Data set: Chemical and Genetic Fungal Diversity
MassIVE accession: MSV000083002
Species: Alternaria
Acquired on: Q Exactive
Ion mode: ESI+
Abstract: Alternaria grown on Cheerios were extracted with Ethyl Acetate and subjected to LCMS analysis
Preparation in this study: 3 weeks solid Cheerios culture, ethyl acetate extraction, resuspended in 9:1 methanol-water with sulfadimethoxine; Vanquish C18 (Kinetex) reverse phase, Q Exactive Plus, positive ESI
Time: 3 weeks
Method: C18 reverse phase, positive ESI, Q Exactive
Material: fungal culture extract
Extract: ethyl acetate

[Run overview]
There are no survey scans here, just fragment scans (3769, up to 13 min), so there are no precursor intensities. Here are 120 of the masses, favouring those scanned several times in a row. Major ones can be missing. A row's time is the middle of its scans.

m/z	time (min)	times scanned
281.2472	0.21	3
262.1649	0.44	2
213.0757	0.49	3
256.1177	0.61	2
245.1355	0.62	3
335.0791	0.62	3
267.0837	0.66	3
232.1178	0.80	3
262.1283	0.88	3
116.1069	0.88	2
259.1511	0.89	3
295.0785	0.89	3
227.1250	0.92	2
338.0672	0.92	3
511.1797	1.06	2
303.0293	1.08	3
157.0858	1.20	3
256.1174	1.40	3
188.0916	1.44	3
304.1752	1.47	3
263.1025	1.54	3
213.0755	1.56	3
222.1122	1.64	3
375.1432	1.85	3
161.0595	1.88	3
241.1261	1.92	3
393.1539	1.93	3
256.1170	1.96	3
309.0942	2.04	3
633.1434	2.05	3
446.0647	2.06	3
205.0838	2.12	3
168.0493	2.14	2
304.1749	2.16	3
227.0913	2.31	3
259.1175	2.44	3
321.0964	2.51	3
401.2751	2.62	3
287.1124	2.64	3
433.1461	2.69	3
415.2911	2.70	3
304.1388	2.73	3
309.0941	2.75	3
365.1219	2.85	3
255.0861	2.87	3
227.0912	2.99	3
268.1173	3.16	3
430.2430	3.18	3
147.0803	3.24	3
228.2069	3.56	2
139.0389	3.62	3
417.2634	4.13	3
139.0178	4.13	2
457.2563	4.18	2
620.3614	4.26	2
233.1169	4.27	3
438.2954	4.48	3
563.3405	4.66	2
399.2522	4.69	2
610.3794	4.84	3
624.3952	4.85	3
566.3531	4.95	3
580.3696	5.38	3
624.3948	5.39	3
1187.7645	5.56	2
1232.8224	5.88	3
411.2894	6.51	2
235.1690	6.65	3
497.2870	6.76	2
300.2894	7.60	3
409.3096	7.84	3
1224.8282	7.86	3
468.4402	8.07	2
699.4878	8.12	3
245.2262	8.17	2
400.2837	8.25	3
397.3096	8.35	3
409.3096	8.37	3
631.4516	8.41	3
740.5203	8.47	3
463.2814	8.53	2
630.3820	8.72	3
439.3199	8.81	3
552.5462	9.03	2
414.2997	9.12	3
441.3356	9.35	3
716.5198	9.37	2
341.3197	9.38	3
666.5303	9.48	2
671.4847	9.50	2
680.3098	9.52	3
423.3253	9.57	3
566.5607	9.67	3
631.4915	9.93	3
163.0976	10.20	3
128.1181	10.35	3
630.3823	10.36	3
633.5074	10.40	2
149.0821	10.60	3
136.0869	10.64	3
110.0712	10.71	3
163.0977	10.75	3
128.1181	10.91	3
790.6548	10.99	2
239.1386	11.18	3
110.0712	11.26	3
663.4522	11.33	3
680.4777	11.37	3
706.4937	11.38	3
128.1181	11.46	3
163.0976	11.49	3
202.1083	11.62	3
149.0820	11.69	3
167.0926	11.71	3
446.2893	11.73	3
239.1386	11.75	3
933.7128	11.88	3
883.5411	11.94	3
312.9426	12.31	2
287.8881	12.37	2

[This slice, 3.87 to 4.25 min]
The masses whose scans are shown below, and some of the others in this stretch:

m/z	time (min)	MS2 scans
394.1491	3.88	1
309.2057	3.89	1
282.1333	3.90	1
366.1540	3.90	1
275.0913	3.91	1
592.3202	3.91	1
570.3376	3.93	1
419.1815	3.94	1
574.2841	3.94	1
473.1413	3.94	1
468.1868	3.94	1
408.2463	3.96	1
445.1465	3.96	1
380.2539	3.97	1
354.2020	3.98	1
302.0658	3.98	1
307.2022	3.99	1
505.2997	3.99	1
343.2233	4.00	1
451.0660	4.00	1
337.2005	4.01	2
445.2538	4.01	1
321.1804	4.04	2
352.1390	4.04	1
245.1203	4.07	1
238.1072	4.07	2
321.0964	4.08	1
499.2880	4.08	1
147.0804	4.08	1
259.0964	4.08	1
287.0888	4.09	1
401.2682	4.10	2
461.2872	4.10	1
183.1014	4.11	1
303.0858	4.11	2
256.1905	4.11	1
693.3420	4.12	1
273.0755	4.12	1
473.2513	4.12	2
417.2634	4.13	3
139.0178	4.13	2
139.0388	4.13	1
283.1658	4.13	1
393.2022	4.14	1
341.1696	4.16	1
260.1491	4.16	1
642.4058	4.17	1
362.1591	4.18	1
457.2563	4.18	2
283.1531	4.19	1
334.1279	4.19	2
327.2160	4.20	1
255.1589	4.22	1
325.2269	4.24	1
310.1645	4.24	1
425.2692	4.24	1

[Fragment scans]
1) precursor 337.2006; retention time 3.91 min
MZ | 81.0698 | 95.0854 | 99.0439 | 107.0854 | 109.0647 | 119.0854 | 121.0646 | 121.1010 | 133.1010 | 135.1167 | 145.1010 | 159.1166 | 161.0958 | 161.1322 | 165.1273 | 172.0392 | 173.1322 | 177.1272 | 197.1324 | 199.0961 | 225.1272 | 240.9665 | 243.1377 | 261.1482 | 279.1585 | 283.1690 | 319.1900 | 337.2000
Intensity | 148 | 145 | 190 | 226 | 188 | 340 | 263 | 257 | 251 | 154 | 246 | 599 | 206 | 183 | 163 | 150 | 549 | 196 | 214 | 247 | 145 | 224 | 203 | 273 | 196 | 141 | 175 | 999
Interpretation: Ion formula C19H29O5+; adduct and structure open.
Peak assignments: 337.2000 precursor | 319.1900 C19H27O4+ (loss of H2O) | 283.1690 C19H23O2+ (loss of 3 H2O) | 279.1585 C16H23O4+ (loss of C3H6O) | 261.1482 C16H21O3+ (loss of C3H8O2) | 243.1377 C16H19O2+ | 225.1272 C16H17O+ | 199.0961 C10H15O4+ | 177.1272 C12H17O+ | 173.1322 C13H17+ | 165.1273 C11H17O+ | 161.1322 C12H17+ | 161.0958 C11H13O+ | 159.1166 C12H15+ | 145.1010 C11H13+ | 135.1167 C10H15+ | 133.1010 C10H13+ | 121.0646 C8H9O+ | 119.0854 C9H11+ | 109.0647 C7H9O+ | 107.0854 C8H11+ | 99.0439 C5H7O2+ | 95.0854 C7H11+ | 81.0698 C6H9+

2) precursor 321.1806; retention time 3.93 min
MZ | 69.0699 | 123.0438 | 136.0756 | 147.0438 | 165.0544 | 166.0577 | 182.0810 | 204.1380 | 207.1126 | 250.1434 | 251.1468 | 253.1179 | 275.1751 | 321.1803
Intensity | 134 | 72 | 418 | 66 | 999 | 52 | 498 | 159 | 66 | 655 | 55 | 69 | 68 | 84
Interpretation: Ion C17H25N2O4+, likely [M+H]+ of C17H24N2O4; structure open.
Peak assignments: 321.1803 precursor | 275.1751 C16H23N2O2+ (loss of CH2O2) | 253.1179 C12H17N2O4+ (loss of C5H8) | 250.1434 C14H20NO3+ (loss of C3H5NO) | 207.1126 C11H15N2O2+ | 204.1380 C13H18NO+ | 182.0810 C9H12NO3+ | 165.0544 C9H9O3+ | 147.0438 C9H7O2+ | 136.0756 C8H10NO+ | 123.0438 C7H7O2+ | 69.0699 C5H9+
Ranked candidates for C17H24N2O4 [M+H]+: 0.15 CC(C)=CCOc1ccc(CC(NC(=O)C(C)N)C(=O)O)cc1 (in silico) | 0.85 none of these

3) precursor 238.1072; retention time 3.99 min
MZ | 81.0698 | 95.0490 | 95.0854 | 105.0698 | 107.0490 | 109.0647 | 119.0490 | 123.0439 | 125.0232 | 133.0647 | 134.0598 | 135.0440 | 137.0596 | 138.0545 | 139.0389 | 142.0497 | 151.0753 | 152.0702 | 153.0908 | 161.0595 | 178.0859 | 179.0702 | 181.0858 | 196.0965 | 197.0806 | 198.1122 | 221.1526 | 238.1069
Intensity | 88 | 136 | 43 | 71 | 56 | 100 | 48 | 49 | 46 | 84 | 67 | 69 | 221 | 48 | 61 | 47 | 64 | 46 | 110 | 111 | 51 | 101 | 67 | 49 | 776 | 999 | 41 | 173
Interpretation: Ion formula C12H16NO4+; adduct and structure open.
Peak assignments: 238.1069 precursor | 197.0806 C10H13O4+ (loss of C2H3N) | 196.0965 C10H14NO3+ (loss of C2H2O) | 181.0858 C10H13O3+ (loss of C2H3NO) | 179.0702 C10H11O3+ (loss of C2H5NO) | 178.0859 C10H12NO2+ (loss of C2H4O2) | 161.0595 C10H9O2+ (loss of C2H7NO2) | 153.0908 C9H13O2+ (loss of C3H3NO2) | 152.0702 C8H10NO2+ (loss of C4H6O2) | 151.0753 C9H11O2+ (loss of C3H5NO2) | 142.0497 C6H8NO3+ (loss of C6H8O) | 139.0389 C7H7O3+ (loss of C5H9NO) | 138.0545 C7H8NO2+ | 137.0596 C8H9O2+ | 135.0440 C8H7O2+ | 134.0598 C8H8NO+ | 133.0647 C9H9O+ | 125.0232 C6H5O3+ | 123.0439 C7H7O2+ | 119.0490 C8H7O+ | 109.0647 C7H9O+ | 107.0490 C7H7O+ | 105.0698 C8H9+ | 95.0854 C7H11+ | 95.0490 C6H7O+ | 81.0698 C6H9+

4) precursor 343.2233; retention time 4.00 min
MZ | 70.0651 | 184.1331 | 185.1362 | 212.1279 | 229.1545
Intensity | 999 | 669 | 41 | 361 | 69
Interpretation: Ion C17H31N2O5+, likely [M+H]+ of C17H30N2O5; structure open. Class: Carboxylic acids and derivatives.
Peak assignments: 229.1545 C11H21N2O3+ | 212.1279 C11H18NO3+ | 184.1331 C10H18NO2+ | 70.0651 C4H8N+

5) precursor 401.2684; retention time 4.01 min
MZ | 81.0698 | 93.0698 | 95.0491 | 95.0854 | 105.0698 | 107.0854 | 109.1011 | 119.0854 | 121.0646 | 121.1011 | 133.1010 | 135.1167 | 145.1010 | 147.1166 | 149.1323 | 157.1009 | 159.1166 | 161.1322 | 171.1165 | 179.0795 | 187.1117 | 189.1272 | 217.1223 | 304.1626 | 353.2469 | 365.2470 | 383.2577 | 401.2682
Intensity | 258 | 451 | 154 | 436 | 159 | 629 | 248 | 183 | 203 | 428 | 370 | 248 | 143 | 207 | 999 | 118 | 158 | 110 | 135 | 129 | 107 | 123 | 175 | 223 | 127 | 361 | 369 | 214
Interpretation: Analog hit: terpestacin | CC1=CCC2(C)C(=O)C(O)=C(C(C)CO)C2CC=C(C)C(O)CCC(C)=CCC1 | [M+H-H2O]+ | delta +15.9949 | +O. That gives C25H37O4+. The formula is firmer than the structure.
Peak assignments: 401.2682 precursor | 383.2577 C25H35O3+ (loss of H2O) | 365.2470 C25H33O2+ (loss of 2 H2O) | 189.1272 C13H17O+ | 161.1322 C12H17+ | 159.1166 C12H15+ | 157.1009 C12H13+ | 149.1323 C11H17+ | 147.1166 C11H15+ | 145.1010 C11H13+ | 135.1167 C10H15+ | 133.1010 C10H13+ | 121.0646 C8H9O+ | 119.0854 C9H11+ | 109.1011 C8H13+ | 107.0854 C8H11+ | 105.0698 C8H9+ | 95.0854 C7H11+ | 93.0698 C7H9+ | 81.0698 C6H9+

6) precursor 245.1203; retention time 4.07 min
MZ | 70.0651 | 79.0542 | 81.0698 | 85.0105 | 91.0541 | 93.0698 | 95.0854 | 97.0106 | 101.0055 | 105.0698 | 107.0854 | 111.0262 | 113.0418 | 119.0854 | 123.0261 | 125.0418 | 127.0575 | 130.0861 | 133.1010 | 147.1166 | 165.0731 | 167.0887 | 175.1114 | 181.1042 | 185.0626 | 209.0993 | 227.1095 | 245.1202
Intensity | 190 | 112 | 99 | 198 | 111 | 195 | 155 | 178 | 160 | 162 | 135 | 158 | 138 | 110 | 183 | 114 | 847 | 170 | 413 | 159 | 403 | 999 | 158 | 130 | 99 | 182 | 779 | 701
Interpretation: Precursor ion composition C12H21O3S+; no structure assigned.
Peak assignments: 245.1202 precursor | 227.1095 C12H19O2S+ (loss of H2O) | 209.0993 C12H17OS+ (loss of 2 H2O) | 185.0626 C9H13O2S+ (loss of C3H8O) | 181.1042 C11H17S+ (loss of CH2O2 + H2O) | 175.1114 C12H15O+ | 167.0887 C10H15S+ (loss of C2H6O3) | 165.0731 C10H13S+ | 147.1166 C11H15+ | 133.1010 C10H13+ | 127.0575 C7H11S+ | 125.0418 C7H9S+ | 123.0261 C7H7S+ | 119.0854 C9H11+ | 113.0418 C6H9S+ | 111.0262 C6H7S+ | 107.0854 C8H11+ | 105.0698 C8H9+ | 101.0055 C4H5OS+ | 97.0106 C5H5S+ | 95.0854 C7H11+ | 93.0698 C7H9+ | 91.0541 C7H7+ | 85.0105 C4H5S+ | 81.0698 C6H9+ | 79.0542 C6H7+

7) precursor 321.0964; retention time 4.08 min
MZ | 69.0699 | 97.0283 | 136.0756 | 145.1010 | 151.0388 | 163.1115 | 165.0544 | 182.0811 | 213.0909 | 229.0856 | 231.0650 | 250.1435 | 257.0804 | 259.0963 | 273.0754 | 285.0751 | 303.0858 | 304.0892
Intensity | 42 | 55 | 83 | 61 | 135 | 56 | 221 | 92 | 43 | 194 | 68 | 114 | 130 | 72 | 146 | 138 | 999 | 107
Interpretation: Tentatively barceloneic acid A, COc1cc(O)c(Oc2cc(C)cc(O)c2C(=O)O)c(CO)c1 or a related isomer (C16H16O7, [M+H]+).
Peak assignments: 303.0858 C16H15O6+ (loss of H2O) | 285.0751 C16H13O5+ (loss of 2 H2O) | 273.0754 C15H13O5+ (loss of CH4O2) | 259.0963 C15H15O4+ (loss of CH2O3) | 257.0804 C15H13O4+ (loss of CH2O2 + H2O) | 231.0650 C13H11O4+ (loss of C3H6O3) | 229.0856 C14H13O3+ (loss of C2H4O4) | 213.0909 C14H13O2+ | 165.0544 C9H9O3+ | 151.0388 C8H7O3+ | 145.1010 C11H13+ | 97.0283 C5H5O2+ | 69.0699 C5H9+

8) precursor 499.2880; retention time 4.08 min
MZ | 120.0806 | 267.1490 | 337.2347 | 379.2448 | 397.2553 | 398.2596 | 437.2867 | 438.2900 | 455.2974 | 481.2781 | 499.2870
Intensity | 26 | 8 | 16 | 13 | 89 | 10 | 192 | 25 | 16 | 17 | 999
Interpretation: Ion formula probably C25H40N4NaO5+.
Peak assignments: 499.2870 precursor | 481.2781 C25H38N4NaO4+ (loss of H2O) | 455.2974 C24H40N4NaO3+ (loss of CO2) | 437.2867 C24H38N4NaO2+ (loss of CH2O3) | 379.2448 C20H36NaO5+ | 267.1490 C17H19N2O+ | 120.0806 C8H10N+

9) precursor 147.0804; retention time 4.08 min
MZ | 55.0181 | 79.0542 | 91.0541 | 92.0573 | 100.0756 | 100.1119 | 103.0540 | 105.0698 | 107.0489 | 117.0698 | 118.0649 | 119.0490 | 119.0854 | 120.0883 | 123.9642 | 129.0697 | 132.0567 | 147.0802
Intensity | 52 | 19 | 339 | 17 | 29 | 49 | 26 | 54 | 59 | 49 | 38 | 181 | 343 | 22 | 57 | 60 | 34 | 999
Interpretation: Ion formula C10H11O+; adduct and structure open.
Peak assignments: 147.0802 precursor | 129.0697 C10H9+ (loss of H2O) | 119.0854 C9H11+ (loss of CO) | 119.0490 C8H7O+ (loss of C2H4) | 117.0698 C9H9+ (loss of CH2O) | 107.0489 C7H7O+ (loss of C3H4) | 105.0698 C8H9+ (loss of C2H2O) | 103.0540 C8H7+ (loss of C2H4O) | 91.0541 C7H7+ (loss of C3H4O) | 79.0542 C6H7+ (loss of C4H4O) | 55.0181 C3H3O+ (loss of C7H8)

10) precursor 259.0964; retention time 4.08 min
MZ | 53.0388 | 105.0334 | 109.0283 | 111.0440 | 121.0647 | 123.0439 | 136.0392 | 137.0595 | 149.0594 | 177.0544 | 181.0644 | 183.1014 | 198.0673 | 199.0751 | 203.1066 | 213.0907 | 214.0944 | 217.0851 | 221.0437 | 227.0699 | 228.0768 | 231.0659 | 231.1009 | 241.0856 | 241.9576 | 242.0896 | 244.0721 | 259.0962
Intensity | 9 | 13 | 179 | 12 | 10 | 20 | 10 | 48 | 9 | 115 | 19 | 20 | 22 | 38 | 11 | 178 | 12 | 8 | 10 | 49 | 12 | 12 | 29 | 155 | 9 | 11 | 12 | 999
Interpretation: Ion C15H15O4+, likely [M+H]+ of C15H14O4; structure open.
Peak assignments: 259.0962 precursor | 241.0856 C15H13O3+ (loss of H2O) | 231.1009 C14H15O3+ (loss of CO) | 231.0659 C13H11O4+ (loss of C2H4) | 227.0699 C14H11O3+ (loss of CH4O) | 217.0851 C13H13O3+ (loss of C2H2O) | 213.0907 C14H13O2+ (loss of CH2O2) | 203.1066 C13H15O2+ (loss of C2O2) | 199.0751 C13H11O2+ (loss of C2H4O2) | 198.0673 C13H10O2+• | 181.0644 C13H9O+ (loss of C2H6O3) | 177.0544 C10H9O3+ (loss of C5H6O) | 149.0594 C9H9O2+ | 137.0595 C8H9O2+ | 123.0439 C7H7O2+ | 121.0647 C8H9O+ | 111.0440 C6H7O2+ | 109.0283 C6H5O2+ | 105.0334 C7H5O+ | 53.0388 C4H5+

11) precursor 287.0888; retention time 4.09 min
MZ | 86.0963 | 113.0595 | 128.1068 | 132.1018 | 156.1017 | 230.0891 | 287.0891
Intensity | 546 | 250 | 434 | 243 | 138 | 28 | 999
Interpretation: Fragments with one fitting formula: 156.1017 C8H14NO2+, 132.1018 C6H14NO2+, 128.1068 C7H14NO+, 113.0595 C6H9O2+, 86.0963 C5H12N+. Often a marker: 86.0963 (leucine or isoleucine immonium); isomers are possible. No confident formula. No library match.

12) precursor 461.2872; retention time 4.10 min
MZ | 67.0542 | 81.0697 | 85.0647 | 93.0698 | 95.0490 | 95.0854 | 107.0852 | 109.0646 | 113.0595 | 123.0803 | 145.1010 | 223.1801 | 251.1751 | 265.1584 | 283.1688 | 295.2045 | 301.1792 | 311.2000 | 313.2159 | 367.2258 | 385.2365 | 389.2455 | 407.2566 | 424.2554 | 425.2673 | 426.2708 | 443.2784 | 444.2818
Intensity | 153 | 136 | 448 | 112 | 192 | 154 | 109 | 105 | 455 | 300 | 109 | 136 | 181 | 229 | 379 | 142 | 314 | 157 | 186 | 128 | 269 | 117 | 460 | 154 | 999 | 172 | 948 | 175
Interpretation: Ion C27H41O6+, likely [M+H]+ of C27H40O6; structure open.
Peak assignments: 443.2784 C27H39O5+ (loss of H2O) | 425.2673 C27H37O4+ (loss of 2 H2O) | 407.2566 C27H35O3+ (loss of 3 H2O) | 385.2365 C24H33O4+ (loss of C3H8O2) | 367.2258 C24H31O3+ | 313.2159 C21H29O2+ | 311.2000 C21H27O2+ | 301.1792 C19H25O3+ | 295.2045 C21H27O+ | 283.1688 C19H23O2+ | 145.1010 C11H13+ | 123.0803 C8H11O+ | 113.0595 C6H9O2+ | 109.0646 C7H9O+ | 107.0852 C8H11+ | 95.0854 C7H11+ | 95.0490 C6H7O+ | 93.0698 C7H9+ | 85.0647 C5H9O+ | 81.0697 C6H9+ | 67.0542 C5H7+

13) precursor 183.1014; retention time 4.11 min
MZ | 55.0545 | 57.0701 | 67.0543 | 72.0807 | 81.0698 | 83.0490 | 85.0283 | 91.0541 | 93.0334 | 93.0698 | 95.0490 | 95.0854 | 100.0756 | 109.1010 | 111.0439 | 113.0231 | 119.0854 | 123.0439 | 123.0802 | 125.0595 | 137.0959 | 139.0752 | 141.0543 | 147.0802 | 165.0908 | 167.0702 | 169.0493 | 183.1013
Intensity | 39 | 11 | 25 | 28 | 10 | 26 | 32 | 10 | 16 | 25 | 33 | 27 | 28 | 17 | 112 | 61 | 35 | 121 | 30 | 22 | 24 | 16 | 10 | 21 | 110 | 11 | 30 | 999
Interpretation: Ion formula C10H15O3+; adduct and structure open.
Peak assignments: 183.1013 precursor | 167.0702 C9H11O3+ (loss of CH4) | 165.0908 C10H13O2+ (loss of H2O) | 147.0802 C10H11O+ (loss of 2 H2O) | 141.0543 C7H9O3+ (loss of C3H6) | 139.0752 C8H11O2+ (loss of C2H4O) | 137.0959 C9H13O+ (loss of CH2O2) | 125.0595 C7H9O2+ (loss of C3H6O) | 123.0802 C8H11O+ (loss of C2H4O2) | 123.0439 C7H7O2+ (loss of C3H8O) | 119.0854 C9H11+ (loss of CH2O2 + H2O) | 113.0231 C5H5O3+ (loss of C5H10) | 111.0439 C6H7O2+ (loss of C4H8O) | 109.1010 C8H13+ (loss of C2H2O3) | 95.0854 C7H11+ (loss of C3H4O3) | 95.0490 C6H7O+ (loss of C4H8O2) | 93.0698 C7H9+ (loss of C3H6O3) | 93.0334 C6H5O+ (loss of C4H10O2) | 91.0541 C7H7+ (loss of C3H8O3) | 85.0283 C4H5O2+ (loss of C6H10O) | 83.0490 C5H7O+ | 81.0698 C6H9+ | 67.0543 C5H7+ | 57.0701 C4H9+ | 55.0545 C4H7+

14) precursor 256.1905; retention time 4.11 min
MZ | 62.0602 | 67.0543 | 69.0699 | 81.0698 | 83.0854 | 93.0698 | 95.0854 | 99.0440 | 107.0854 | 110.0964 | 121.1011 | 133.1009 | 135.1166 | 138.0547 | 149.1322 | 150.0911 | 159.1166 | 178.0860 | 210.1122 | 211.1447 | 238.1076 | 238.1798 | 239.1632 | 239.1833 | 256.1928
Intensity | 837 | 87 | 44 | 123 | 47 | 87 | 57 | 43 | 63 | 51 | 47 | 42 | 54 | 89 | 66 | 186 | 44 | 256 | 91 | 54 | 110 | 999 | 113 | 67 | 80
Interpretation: Tentatively the lipid NAE 12:2;O (C14H25NO3, [M+H]+).
Peak assignments: 256.1928 precursor | 239.1632 C14H23O3+ (loss of NH3) | 238.1798 C14H24NO2+ (loss of H2O) | 159.1166 C12H15+ | 149.1322 C11H17+ | 138.0547 C7H8NO2+ | 135.1166 C10H15+ | 133.1009 C10H13+ | 110.0964 C7H12N+ | 107.0854 C8H11+ | 99.0440 C5H7O2+ | 95.0854 C7H11+ | 93.0698 C7H9+ | 83.0854 C6H11+ | 81.0698 C6H9+ | 69.0699 C5H9+ | 67.0543 C5H7+ | 62.0602 C2H8NO+

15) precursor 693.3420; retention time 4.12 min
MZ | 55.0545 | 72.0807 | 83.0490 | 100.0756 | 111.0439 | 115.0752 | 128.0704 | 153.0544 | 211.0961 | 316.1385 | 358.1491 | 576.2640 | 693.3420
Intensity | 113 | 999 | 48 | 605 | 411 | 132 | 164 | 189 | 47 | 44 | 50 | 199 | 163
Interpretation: Fragments with one fitting formula: 153.0544 C8H9O3+, 128.0704 C6H10NO2+, 115.0752 C6H11O2+, 111.0439 C6H7O2+, 100.0756 C5H10NO+, 72.0807 C4H10N+, 55.0545 C4H7+. Tentative formulas, best first: C31H53N2O15+, score 0.16. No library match.

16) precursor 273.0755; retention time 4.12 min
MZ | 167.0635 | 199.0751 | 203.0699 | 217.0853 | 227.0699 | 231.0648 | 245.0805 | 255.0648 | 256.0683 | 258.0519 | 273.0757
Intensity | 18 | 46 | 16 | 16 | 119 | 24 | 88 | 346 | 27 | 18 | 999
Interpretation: Ion formula C15H13O5+; adduct and structure open.
Peak assignments: 273.0757 precursor | 255.0648 C15H11O4+ (loss of H2O) | 245.0805 C14H13O4+ (loss of CO) | 231.0648 C13H11O4+ (loss of C2H2O) | 227.0699 C14H11O3+ (loss of CH2O2) | 217.0853 C13H13O3+ (loss of C2O2) | 203.0699 C12H11O3+ (loss of C3H2O2) | 199.0751 C13H11O2+ (loss of C2H2O3)

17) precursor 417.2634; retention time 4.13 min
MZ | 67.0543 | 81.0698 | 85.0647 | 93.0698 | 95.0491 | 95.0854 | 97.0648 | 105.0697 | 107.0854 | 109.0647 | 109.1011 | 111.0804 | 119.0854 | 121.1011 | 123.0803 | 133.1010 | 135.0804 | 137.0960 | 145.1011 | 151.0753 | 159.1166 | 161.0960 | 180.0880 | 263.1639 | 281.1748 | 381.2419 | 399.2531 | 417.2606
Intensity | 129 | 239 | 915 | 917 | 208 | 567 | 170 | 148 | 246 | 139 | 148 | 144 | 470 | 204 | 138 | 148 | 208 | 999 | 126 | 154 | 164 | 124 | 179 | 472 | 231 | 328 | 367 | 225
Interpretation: Level 4: C25H37O5+.
Peak assignments: 417.2606 precursor | 399.2531 C25H35O4+ (loss of H2O) | 381.2419 C25H33O3+ (loss of 2 H2O) | 281.1748 C16H25O4+ | 263.1639 C16H23O3+ | 161.0960 C11H13O+ | 159.1166 C12H15+ | 151.0753 C9H11O2+ | 145.1011 C11H13+ | 137.0960 C9H13O+ | 135.0804 C9H11O+ | 133.1010 C10H13+ | 123.0803 C8H11O+ | 119.0854 C9H11+ | 111.0804 C7H11O+ | 109.1011 C8H13+ | 109.0647 C7H9O+ | 107.0854 C8H11+ | 105.0697 C8H9+ | 97.0648 C6H9O+ | 95.0854 C7H11+ | 95.0491 C6H7O+ | 93.0698 C7H9+ | 85.0647 C5H9O+ | 81.0698 C6H9+ | 67.0543 C5H7+

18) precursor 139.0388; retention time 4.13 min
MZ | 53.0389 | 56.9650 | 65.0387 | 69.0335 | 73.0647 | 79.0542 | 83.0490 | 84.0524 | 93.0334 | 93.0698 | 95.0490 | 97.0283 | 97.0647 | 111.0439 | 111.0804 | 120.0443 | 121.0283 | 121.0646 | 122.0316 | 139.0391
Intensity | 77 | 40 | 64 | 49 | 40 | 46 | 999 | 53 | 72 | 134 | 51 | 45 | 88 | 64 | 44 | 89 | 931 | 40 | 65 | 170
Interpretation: Ion formula C7H7O3+; adduct and structure open. May be an in-source fragment.
Peak assignments: 139.0391 precursor | 121.0283 C7H5O2+ (loss of H2O) | 111.0439 C6H7O2+ (loss of CO) | 97.0283 C5H5O2+ (loss of C2H2O) | 95.0490 C6H7O+ (loss of CO2) | 93.0334 C6H5O+ (loss of CH2O2) | 83.0490 C5H7O+ (loss of C2O2) | 69.0335 C4H5O+ (loss of C3H2O2) | 65.0387 C5H5+ (loss of C2H2O3) | 53.0389 C4H5+ (loss of C3H2O3)

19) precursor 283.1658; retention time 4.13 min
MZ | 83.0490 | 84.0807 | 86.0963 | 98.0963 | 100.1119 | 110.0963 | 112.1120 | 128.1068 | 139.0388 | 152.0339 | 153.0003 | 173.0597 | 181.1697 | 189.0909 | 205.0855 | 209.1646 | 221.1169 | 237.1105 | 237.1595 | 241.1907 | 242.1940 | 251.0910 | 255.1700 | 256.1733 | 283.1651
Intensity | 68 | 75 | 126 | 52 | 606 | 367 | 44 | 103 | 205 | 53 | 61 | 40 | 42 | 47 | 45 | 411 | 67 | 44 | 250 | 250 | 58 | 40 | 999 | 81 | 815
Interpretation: Ion formula probably C14H23N2O4+. This scan alone may not settle the call.
Peak assignments: 283.1651 precursor | 255.1700 C13H23N2O3+ (loss of CO) | 237.1595 C13H21N2O2+ (loss of CH2O2) | 221.1169 C13H17O3+ (loss of CH6N2O) | 209.1646 C12H21N2O+ (loss of C2H2O3) | 205.0855 C12H13O3+ | 189.0909 C12H13O2+ | 181.1697 C11H21N2+ | 173.0597 C11H9O2+ | 152.0339 C7H6NO3+ | 139.0388 C7H7O3+ | 128.1068 C7H14NO+ | 112.1120 C7H14N+ | 110.0963 C7H12N+ | 100.1119 C6H14N+ | 98.0963 C6H12N+ | 86.0963 C5H12N+ | 84.0807 C5H10N+ | 83.0490 C5H7O+

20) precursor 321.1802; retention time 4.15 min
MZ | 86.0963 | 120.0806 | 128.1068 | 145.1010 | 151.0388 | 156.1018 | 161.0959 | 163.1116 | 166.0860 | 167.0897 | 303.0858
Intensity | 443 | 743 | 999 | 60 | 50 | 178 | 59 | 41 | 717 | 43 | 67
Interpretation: Ion C17H25N2O4+, likely [M+H]+ of C17H24N2O4; structure open. Class: Carboxylic acids and derivatives.
Peak assignments: 166.0860 C9H12NO2+ | 163.1116 C11H15O+ | 161.0959 C11H13O+ | 156.1018 C8H14NO2+ | 151.0388 C8H7O3+ | 145.1010 C11H13+ | 128.1068 C7H14NO+ | 120.0806 C8H10N+ | 86.0963 C5H12N+
Ranked candidates for C17H24N2O4 [M+H]+: 0.20 CC(=O)NC(CC(C)C)C(=O)NC(Cc1ccccc1)C(=O)O | 0.16 CCC(C)C(NC(C)=O)C(=O)NC(Cc1ccccc1)C(=O)O (in silico) | 0.64 none of these

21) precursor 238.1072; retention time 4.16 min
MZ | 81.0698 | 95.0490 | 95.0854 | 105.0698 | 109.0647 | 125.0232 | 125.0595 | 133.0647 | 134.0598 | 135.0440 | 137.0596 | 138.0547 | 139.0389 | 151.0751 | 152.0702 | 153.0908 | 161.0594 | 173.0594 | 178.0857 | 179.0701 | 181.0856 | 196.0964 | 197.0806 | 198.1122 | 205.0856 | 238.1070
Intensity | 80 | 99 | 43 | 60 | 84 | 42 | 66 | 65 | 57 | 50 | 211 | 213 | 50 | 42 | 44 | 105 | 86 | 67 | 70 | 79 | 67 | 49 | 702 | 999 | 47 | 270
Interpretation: Ion formula probably C12H16NO4+.
Peak assignments: 238.1070 precursor | 197.0806 C10H13O4+ (loss of C2H3N) | 196.0964 C10H14NO3+ (loss of C2H2O) | 181.0856 C10H13O3+ (loss of C2H3NO) | 179.0701 C10H11O3+ (loss of C2H5NO) | 178.0857 C10H12NO2+ (loss of C2H4O2) | 173.0594 C11H9O2+ | 161.0594 C10H9O2+ (loss of C2H7NO2) | 153.0908 C9H13O2+ (loss of C3H3NO2) | 152.0702 C8H10NO2+ (loss of C4H6O2) | 151.0751 C9H11O2+ (loss of C3H5NO2) | 139.0389 C7H7O3+ (loss of C5H9NO) | 138.0547 C7H8NO2+ | 137.0596 C8H9O2+ | 135.0440 C8H7O2+ | 134.0598 C8H8NO+ | 133.0647 C9H9O+ | 125.0595 C7H9O2+ | 125.0232 C6H5O3+ | 109.0647 C7H9O+ | 105.0698 C8H9+ | 95.0854 C7H11+ | 95.0490 C6H7O+ | 81.0698 C6H9+

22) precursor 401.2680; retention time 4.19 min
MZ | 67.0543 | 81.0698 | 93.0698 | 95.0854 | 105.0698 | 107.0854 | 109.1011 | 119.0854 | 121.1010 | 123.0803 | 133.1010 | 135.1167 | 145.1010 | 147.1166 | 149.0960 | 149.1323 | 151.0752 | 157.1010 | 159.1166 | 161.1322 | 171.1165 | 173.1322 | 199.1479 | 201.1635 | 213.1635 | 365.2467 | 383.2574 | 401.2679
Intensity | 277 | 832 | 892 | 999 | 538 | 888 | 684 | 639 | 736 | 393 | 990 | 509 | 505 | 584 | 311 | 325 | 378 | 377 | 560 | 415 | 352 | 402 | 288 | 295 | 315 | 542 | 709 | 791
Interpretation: Ion formula C25H37O4+; adduct and structure open.
Peak assignments: 401.2679 precursor | 383.2574 C25H35O3+ (loss of H2O) | 365.2467 C25H33O2+ (loss of 2 H2O) | 213.1635 C16H21+ | 201.1635 C15H21+ | 199.1479 C15H19+ | 173.1322 C13H17+ | 171.1165 C13H15+ | 161.1322 C12H17+ | 159.1166 C12H15+ | 157.1010 C12H13+ | 151.0752 C9H11O2+ | 149.1323 C11H17+ | 149.0960 C10H13O+ | 147.1166 C11H15+ | 145.1010 C11H13+ | 135.1167 C10H15+ | 133.1010 C10H13+ | 123.0803 C8H11O+ | 119.0854 C9H11+ | 109.1011 C8H13+ | 107.0854 C8H11+ | 105.0698 C8H9+ | 95.0854 C7H11+ | 93.0698 C7H9+ | 81.0698 C6H9+ | 67.0543 C5H7+

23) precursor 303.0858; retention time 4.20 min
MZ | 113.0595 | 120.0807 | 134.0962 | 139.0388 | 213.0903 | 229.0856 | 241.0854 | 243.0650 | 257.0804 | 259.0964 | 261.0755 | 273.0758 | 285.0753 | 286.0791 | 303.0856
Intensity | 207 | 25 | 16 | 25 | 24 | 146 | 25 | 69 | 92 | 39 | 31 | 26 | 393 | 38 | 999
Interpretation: Appears at about the same time as scan 7, and together they fit one molecule, C16H16O7, as [M+H]+ there and [M+H-H2O]+ here. So this ion is probably C16H15O6+.
Peak assignments: 303.0856 precursor | 285.0753 C16H13O5+ (loss of H2O) | 273.0758 C15H13O5+ (loss of CH2O) | 261.0755 C14H13O5+ (loss of C2H2O) | 259.0964 C15H15O4+ (loss of CO2) | 257.0804 C15H13O4+ (loss of CH2O2) | 243.0650 C14H11O4+ (loss of C2H4O2) | 241.0854 C15H13O3+ (loss of CH2O3) | 229.0856 C14H13O3+ (loss of C2H2O3) | 213.0903 C14H13O2+ (loss of C2H2O4) | 139.0388 C7H7O3+ | 113.0595 C6H9O2+

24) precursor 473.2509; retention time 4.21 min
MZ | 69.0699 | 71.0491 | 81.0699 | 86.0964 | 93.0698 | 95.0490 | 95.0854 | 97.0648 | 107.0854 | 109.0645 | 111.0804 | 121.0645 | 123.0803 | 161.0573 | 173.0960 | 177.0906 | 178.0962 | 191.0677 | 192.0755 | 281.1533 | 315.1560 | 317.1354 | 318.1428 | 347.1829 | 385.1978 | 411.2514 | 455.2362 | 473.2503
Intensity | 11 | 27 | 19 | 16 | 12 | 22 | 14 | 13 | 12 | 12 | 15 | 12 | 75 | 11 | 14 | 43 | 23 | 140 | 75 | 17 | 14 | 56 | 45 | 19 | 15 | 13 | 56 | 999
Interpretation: Fragments with one fitting formula: 123.0803 C8H11O+, 121.0645 C8H9O+, 111.0804 C7H11O+, 109.0645 C7H9O+, 107.0854 C8H11+, 97.0648 C6H9O+, 95.0854 C7H11+, 95.0490 C6H7O+, 93.0698 C7H9+, 86.0964 C5H12N+, 81.0699 C6H9+, 71.0491 C4H7O+, 69.0699 C5H9+. No confident formula. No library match.

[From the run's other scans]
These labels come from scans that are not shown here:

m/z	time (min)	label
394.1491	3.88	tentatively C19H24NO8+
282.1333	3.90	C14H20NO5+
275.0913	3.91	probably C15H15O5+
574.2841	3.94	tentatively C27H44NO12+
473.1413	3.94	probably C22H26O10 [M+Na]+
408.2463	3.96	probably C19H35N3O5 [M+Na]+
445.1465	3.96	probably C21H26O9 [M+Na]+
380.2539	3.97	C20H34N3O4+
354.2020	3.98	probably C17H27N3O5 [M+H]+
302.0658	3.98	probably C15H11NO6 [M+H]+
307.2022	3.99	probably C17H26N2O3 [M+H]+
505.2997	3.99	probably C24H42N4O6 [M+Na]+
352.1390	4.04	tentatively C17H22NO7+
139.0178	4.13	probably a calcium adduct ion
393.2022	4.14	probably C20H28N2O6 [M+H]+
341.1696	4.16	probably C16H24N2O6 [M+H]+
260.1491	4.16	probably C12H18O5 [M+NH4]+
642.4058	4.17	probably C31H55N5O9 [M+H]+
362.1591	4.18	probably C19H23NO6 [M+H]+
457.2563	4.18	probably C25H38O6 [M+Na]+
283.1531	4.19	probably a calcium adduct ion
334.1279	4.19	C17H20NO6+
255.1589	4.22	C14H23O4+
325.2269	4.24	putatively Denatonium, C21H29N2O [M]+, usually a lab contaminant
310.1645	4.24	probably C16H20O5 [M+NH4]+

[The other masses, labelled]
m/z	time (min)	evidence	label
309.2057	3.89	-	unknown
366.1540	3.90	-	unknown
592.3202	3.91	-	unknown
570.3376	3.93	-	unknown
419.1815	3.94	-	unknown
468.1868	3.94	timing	probably [M+NH4]+ of the molecule that gives 473.1413 (C22H26O10)
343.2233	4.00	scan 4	probably C17H30N2O5 [M+H]+
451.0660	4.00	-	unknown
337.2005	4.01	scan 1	C19H29O5+
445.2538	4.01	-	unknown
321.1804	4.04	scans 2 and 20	probably C17H24N2O4 [M+H]+
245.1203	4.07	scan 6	C12H21O3S+
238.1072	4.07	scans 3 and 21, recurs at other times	C12H16NO4+ (perhaps background, or a peak's tail)
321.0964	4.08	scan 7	tentatively barceloneic acid A or an isomer, C16H16O7 [M+H]+
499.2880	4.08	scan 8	tentatively C25H40N4NaO5+
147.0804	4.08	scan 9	C10H11O+
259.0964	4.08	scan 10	probably C15H14O4 [M+H]+
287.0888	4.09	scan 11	unknown
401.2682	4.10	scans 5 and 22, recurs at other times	C25H37O4+ (perhaps background, or a peak's tail)
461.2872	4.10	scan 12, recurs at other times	probably C27H40O6 [M+H]+ (perhaps background, or a peak's tail)
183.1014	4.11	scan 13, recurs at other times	C10H15O3+ (perhaps background, or a peak's tail)
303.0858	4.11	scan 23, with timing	probably [M+H-H2O]+ of the molecule that gives 321.0964 (tentatively barceloneic acid A or an isomer)
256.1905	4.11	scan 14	tentatively NAE 12:2;O, C14H25NO3 [M+H]+
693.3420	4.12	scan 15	unknown
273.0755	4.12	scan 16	C15H13O5+
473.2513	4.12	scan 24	unknown
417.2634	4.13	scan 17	C25H37O5+
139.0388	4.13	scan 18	C7H7O3+
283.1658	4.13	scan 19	tentatively C14H23N2O4+
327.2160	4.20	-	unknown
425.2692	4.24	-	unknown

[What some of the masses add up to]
- At 3.94 min, 2 masses probably come from one molecule, C22H26O10: 473.1413 [M+Na]+ and 468.1868 [M+NH4]+.
- At 4.08 min, 2 masses probably come from one molecule, tentatively barceloneic acid A or an isomer (C16H16O7): 321.0964 [M+H]+ and 303.0858 [M+H-H2O]+.